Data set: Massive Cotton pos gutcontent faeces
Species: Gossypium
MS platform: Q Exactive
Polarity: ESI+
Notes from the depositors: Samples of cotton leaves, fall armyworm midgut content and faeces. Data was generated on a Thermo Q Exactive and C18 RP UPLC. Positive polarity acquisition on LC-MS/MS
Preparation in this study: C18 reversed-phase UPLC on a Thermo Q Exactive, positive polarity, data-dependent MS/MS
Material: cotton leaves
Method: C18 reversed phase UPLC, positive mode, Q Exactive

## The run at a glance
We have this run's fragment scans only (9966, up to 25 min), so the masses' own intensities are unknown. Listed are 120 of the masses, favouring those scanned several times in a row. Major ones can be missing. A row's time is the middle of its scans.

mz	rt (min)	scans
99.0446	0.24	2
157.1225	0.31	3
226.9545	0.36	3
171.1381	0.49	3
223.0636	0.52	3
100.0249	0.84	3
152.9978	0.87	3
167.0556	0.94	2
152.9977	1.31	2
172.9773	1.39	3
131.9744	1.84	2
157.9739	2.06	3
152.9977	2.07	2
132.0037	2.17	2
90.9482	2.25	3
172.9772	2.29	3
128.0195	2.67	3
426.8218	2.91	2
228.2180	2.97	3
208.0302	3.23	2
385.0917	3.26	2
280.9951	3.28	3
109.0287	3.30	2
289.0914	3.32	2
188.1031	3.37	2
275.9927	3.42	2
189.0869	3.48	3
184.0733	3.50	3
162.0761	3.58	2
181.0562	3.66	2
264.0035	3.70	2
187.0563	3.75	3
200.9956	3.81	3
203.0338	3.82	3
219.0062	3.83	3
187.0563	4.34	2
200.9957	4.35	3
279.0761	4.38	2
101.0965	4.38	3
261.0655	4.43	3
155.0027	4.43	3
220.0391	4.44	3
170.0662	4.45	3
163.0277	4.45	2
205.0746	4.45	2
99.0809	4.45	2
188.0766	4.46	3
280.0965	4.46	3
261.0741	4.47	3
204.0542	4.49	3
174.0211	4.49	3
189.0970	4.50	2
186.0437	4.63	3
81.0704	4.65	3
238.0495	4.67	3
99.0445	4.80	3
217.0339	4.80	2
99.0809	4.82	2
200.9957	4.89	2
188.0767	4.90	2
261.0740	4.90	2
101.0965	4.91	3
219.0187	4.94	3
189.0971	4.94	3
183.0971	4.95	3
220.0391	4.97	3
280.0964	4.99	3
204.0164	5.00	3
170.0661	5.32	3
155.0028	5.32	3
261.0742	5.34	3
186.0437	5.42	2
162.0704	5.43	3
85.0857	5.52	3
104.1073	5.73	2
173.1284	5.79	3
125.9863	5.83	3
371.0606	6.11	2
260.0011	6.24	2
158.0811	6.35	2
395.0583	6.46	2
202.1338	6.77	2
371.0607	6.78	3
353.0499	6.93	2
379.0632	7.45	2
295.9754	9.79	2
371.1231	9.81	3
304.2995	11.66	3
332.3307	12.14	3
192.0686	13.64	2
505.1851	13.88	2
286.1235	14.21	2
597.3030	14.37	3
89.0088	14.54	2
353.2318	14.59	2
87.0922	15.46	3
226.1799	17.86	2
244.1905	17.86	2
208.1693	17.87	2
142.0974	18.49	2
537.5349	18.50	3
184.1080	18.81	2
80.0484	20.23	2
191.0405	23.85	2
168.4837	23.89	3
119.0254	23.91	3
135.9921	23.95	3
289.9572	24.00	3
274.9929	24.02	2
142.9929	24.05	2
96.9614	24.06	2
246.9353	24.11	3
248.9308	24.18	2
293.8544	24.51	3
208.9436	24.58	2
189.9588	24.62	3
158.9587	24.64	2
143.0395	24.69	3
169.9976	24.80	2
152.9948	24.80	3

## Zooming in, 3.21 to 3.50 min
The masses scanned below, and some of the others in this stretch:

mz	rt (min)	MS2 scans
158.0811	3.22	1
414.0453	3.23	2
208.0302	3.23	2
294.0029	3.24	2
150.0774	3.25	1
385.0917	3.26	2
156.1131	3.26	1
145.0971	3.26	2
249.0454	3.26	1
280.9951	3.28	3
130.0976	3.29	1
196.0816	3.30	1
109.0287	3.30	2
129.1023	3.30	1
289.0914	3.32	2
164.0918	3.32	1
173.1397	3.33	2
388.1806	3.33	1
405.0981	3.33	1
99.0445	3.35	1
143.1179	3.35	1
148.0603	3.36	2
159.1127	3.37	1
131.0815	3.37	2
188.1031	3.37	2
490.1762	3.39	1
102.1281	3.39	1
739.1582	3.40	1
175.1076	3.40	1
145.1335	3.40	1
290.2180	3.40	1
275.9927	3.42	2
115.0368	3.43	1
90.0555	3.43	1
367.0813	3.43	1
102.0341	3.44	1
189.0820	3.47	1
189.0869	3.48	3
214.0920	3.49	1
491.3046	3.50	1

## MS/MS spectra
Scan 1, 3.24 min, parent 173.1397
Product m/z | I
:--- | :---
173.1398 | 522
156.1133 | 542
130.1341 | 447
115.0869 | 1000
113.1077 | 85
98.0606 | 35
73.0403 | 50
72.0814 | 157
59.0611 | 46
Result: Likely formula C7H16N4O ([M+H]+, ion C7H17N4O+).
Assigned peaks:
  173.1398 C7H17N4O+ precursor
  156.1133 C7H14N3O+ (loss of NH3)
  130.1341 C6H16N3+ (loss of HNCO)
  115.0869 C5H11N2O+ (loss of C2H6N2)
  113.1077 C6H13N2+ (loss of CH4N2O)
  73.0403 C2H5N2O+
  72.0814 C4H10N+
  59.0611 C2H7N2+

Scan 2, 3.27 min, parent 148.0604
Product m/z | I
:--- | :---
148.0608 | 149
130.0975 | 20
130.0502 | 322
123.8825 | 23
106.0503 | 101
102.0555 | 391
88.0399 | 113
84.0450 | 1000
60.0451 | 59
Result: Ion formula C5H10NO4+; adduct and structure open. Likely class: Carboxylic acids and derivatives. Possibly formed in the source.
Assigned peaks:
  148.0608 C5H10NO4+ precursor
  130.0502 C5H8NO3+ (loss of H2O)
  106.0503 C3H8NO3+ (loss of C2H2O)
  102.0555 C4H8NO2+ (loss of CH2O2)
  88.0399 C3H6NO2+ (loss of C2H4O2)
  84.0450 C4H6NO+ (loss of CH2O2 + H2O)
  60.0451 C2H6NO+ (loss of C3H4O3)

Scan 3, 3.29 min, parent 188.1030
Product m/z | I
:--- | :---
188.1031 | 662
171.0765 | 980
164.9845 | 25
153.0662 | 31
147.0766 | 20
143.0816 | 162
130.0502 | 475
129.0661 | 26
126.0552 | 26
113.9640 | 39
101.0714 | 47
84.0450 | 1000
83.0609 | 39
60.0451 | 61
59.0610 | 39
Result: Likely formula C7H13N3O3 ([M+H]+, ion C7H14N3O3+). Likely class: Carboxylic acids and derivatives.
Assigned peaks:
  188.1031 C7H14N3O3+ precursor
  171.0765 C7H11N2O3+ (loss of NH3)
  143.0816 C6H11N2O2+ (loss of CH3NO)
  130.0502 C5H8NO3+ (loss of C2H6N2)
  101.0714 C4H9N2O+ (loss of C3H5NO2)
  84.0450 C4H6NO+
  60.0451 C2H6NO+
Candidates for C7H13N3O3 [M+H]+, with the chance of each:
  CC(=N)NC(=O)CCC(N)C(=O)O (in silico), p=0.13
  CC(=O)NC(CCC(=N)N)C(=O)O (in silico), p=0.05
  5-amino-2-(1-aminoethylideneamino)-5-oxopentanoic acid, CC(N)=NC(CCC(N)=O)C(=O)O, p=0.05
  not listed, p=0.77

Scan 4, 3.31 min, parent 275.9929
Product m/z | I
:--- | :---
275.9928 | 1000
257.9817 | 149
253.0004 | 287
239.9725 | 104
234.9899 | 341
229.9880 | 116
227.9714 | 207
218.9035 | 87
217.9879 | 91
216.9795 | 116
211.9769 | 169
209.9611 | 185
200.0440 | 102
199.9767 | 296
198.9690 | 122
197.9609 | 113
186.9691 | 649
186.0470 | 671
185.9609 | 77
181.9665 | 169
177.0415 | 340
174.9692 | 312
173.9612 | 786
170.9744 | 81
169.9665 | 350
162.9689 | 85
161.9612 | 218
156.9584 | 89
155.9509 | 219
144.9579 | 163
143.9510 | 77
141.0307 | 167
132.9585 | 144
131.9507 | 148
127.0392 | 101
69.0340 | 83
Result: Reads as inorganic or metal-containing ion.

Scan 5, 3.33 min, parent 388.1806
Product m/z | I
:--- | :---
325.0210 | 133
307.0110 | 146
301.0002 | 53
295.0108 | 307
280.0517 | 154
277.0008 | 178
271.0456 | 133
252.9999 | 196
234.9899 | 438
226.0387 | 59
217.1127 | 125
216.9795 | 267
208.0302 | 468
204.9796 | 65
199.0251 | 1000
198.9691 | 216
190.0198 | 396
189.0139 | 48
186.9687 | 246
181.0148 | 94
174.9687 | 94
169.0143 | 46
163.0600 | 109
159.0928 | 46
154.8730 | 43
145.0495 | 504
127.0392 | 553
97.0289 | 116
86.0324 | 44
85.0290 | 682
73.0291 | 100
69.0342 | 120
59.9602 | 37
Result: Tentative composition C14H30NO11+. Likely class: Organooxygen compounds.
Assigned peaks:
  199.0251 C8H7O6+
  169.0143 C7H5O5+
  163.0600 C6H11O5+
  145.0495 C6H9O4+
  127.0392 C6H7O3+
  97.0289 C5H5O2+
  85.0290 C4H5O2+
  73.0291 C3H5O2+
  69.0342 C4H5O+

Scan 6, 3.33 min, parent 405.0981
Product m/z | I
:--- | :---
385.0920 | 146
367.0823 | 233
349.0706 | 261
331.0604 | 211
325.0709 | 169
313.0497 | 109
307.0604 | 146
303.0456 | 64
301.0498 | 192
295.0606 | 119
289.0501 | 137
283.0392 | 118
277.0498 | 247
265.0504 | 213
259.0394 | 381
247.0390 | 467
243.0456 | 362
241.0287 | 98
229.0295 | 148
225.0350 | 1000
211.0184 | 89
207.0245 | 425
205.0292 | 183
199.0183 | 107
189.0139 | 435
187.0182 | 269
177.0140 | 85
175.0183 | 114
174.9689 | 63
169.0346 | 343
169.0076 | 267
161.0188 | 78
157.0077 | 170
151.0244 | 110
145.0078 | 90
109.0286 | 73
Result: Losses from the precursor: HF to 385.0920, C6H10O5 to 243.0456, C6H12O6 to 225.0350. Fragments with one fitting formula: 109.0286 C6H5O2+. No formula scored well. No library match.

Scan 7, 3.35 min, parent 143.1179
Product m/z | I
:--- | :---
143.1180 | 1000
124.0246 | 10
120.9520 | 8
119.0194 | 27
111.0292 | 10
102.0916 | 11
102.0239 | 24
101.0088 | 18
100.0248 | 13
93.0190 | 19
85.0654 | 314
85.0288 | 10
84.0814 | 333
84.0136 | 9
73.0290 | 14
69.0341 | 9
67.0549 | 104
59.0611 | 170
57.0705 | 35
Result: Likely formula C7H14N2O ([M+H]+, ion C7H15N2O+).
Assigned peaks:
  143.1180 C7H15N2O+ precursor
  85.0654 C5H9O+ (loss of C2H6N2)
  84.0814 C5H10N+ (loss of C2H5NO)
  67.0549 C5H7+ (loss of C2H8N2O)
  59.0611 C2H7N2+ (loss of C5H8O)
  57.0705 C4H9+ (loss of C3H6N2O)

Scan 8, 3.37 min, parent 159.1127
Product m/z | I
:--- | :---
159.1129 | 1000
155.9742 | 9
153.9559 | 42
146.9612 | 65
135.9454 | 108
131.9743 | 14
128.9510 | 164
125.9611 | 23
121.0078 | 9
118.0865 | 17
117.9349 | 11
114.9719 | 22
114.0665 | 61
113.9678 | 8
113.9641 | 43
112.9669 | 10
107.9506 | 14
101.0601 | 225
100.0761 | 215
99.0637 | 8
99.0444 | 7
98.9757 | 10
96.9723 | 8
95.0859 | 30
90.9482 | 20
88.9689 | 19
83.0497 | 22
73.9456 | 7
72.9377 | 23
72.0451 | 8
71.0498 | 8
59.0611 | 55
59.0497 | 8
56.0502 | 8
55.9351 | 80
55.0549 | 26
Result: Likely formula C7H14N2O2 ([M+H]+, ion C7H15N2O2+).

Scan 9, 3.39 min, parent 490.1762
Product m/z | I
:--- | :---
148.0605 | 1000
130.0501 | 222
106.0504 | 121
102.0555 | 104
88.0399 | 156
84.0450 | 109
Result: Reads as magnesium adduct ion (MgC17H30N4O11+).

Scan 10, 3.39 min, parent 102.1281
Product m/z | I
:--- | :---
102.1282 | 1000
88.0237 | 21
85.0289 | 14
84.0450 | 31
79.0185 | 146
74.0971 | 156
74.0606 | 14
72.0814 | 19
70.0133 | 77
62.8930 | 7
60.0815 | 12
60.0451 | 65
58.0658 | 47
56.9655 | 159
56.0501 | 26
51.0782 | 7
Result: Tentative composition C6H16N+. A better scan would help confirm this.

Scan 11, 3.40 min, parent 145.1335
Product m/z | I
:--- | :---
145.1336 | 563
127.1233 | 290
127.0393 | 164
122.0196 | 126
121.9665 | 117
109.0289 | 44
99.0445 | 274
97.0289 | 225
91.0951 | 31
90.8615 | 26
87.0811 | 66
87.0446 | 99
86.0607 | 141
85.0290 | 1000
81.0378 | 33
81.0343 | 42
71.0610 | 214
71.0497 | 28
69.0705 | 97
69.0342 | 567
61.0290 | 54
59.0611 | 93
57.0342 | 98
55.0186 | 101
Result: Likely formula C7H16N2O ([M+H]+, ion C7H17N2O+).

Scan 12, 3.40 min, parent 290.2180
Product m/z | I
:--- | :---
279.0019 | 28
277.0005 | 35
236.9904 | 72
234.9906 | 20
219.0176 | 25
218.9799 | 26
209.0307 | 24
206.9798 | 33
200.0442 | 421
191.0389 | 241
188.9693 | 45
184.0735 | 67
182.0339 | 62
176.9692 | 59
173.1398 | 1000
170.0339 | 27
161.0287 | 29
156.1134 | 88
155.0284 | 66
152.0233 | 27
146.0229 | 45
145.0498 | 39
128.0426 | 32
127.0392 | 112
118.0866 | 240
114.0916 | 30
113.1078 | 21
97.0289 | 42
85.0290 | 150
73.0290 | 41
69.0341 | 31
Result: Fragments with one fitting formula: 173.1398 C7H17N4O+, 156.1134 C7H14N3O+, 85.0290 C4H5O2+. No formula scored well. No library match.

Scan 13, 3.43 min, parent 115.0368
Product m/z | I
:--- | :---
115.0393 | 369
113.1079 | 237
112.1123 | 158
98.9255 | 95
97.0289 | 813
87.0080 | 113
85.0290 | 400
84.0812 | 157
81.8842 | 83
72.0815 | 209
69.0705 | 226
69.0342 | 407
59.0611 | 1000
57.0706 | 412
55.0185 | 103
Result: No formula scored well. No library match.

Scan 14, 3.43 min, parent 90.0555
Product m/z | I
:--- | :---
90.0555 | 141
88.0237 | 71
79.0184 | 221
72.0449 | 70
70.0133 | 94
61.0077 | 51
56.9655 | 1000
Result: Tentative composition C3H8NO2+. Some main peaks are unassigned, so the spectrum may be mixed.

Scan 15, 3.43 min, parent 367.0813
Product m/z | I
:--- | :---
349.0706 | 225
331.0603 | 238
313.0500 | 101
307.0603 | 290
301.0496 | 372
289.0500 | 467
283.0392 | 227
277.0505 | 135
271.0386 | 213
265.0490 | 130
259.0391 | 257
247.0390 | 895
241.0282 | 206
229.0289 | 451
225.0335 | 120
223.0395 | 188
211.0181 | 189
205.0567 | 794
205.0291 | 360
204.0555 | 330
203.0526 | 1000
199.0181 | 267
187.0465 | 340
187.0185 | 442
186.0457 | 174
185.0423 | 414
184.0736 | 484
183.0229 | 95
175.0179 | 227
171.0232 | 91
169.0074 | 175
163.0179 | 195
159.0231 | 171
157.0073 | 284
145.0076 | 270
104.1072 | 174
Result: Losses from the precursor: 2 H2O to 331.0603, C2H4O2 to 307.0603, C6H10O5 to 205.0291, C6H12O6 to 187.0185. Fragments with one fitting formula: 104.1072 C5H14NO+. Tentative formulas, best first: C12H19N2O9S+ 0.22. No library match.

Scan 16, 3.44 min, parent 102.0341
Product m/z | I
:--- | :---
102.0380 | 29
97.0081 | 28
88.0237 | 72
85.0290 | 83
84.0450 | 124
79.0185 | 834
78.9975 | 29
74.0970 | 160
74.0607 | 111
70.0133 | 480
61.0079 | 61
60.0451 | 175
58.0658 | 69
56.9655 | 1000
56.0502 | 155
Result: No formula scored well. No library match.

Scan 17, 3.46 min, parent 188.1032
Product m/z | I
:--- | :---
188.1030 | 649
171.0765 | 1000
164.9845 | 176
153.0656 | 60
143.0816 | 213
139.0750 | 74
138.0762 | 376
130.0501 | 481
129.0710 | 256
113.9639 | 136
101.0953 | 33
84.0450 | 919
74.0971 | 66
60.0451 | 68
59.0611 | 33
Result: Losses from the precursor: NH3 to 171.0765, CH3NO to 143.0816. Fragments with one fitting formula: 171.0765 C7H11N2O3+, 143.0816 C6H11N2O2+, 130.0501 C5H8NO3+, 84.0450 C4H6NO+, 74.0971 C4H12N+, 60.0451 C2H6NO+. No formula scored well. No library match.

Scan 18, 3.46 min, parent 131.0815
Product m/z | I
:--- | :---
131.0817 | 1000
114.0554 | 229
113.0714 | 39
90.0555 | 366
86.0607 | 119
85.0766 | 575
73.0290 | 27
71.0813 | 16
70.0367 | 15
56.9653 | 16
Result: Ion formula C5H11N2O2+; adduct and structure open. Likely class: Carboxylic acids and derivatives.
Assigned peaks:
  131.0817 C5H11N2O2+ precursor
  114.0554 C5H8NO2+ (loss of NH3)
  113.0714 C5H9N2O+ (loss of H2O)
  90.0555 C3H8NO2+ (loss of C2H3N)
  86.0607 C4H8NO+ (loss of CH3NO)
  85.0766 C4H9N2+ (loss of CH2O2)
  73.0290 C3H5O2+ (loss of C2H6N2)

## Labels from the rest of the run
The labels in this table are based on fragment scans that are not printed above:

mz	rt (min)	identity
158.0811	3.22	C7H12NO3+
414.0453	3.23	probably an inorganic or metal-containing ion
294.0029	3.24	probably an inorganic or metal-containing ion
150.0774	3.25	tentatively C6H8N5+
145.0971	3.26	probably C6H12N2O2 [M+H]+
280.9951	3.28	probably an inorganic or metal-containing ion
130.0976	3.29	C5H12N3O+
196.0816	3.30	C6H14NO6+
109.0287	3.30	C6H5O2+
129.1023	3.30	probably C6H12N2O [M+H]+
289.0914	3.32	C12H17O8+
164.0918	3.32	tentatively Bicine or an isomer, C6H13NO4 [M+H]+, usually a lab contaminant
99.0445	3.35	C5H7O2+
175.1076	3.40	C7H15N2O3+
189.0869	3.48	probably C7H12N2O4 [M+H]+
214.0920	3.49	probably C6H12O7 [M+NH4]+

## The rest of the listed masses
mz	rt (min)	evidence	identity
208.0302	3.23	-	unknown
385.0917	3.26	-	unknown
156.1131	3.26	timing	probably [M+H-NH3]+ of the molecule that gives 173.1397 (C7H16N4O)
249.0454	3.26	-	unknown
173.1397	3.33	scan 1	probably C7H16N4O [M+H]+
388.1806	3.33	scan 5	tentatively C14H30NO11+
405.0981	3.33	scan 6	unknown
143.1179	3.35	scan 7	probably C7H14N2O [M+H]+
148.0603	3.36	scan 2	C5H10NO4+
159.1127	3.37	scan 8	probably C7H14N2O2 [M+H]+
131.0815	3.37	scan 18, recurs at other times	C5H11N2O2+ (perhaps background, or a peak's tail)
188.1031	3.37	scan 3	probably C7H13N3O3 [M+H]+
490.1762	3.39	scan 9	probably a magnesium adduct ion
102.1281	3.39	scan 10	tentatively C6H16N+
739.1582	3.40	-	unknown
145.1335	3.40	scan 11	probably C7H16N2O [M+H]+
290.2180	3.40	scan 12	unknown
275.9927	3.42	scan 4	probably an inorganic or metal-containing ion
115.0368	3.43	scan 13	unknown
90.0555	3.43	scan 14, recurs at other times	tentatively C3H8NO2+ (the spectrum may be mixed) (perhaps background, or a peak's tail)
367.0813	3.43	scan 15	unknown
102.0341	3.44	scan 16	unknown
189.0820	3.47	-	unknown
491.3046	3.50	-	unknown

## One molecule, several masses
- At 3.33 min, 2 masses probably come from one molecule, C7H16N4O: 173.1397 [M+H]+ and 156.1131 [M+H-NH3]+.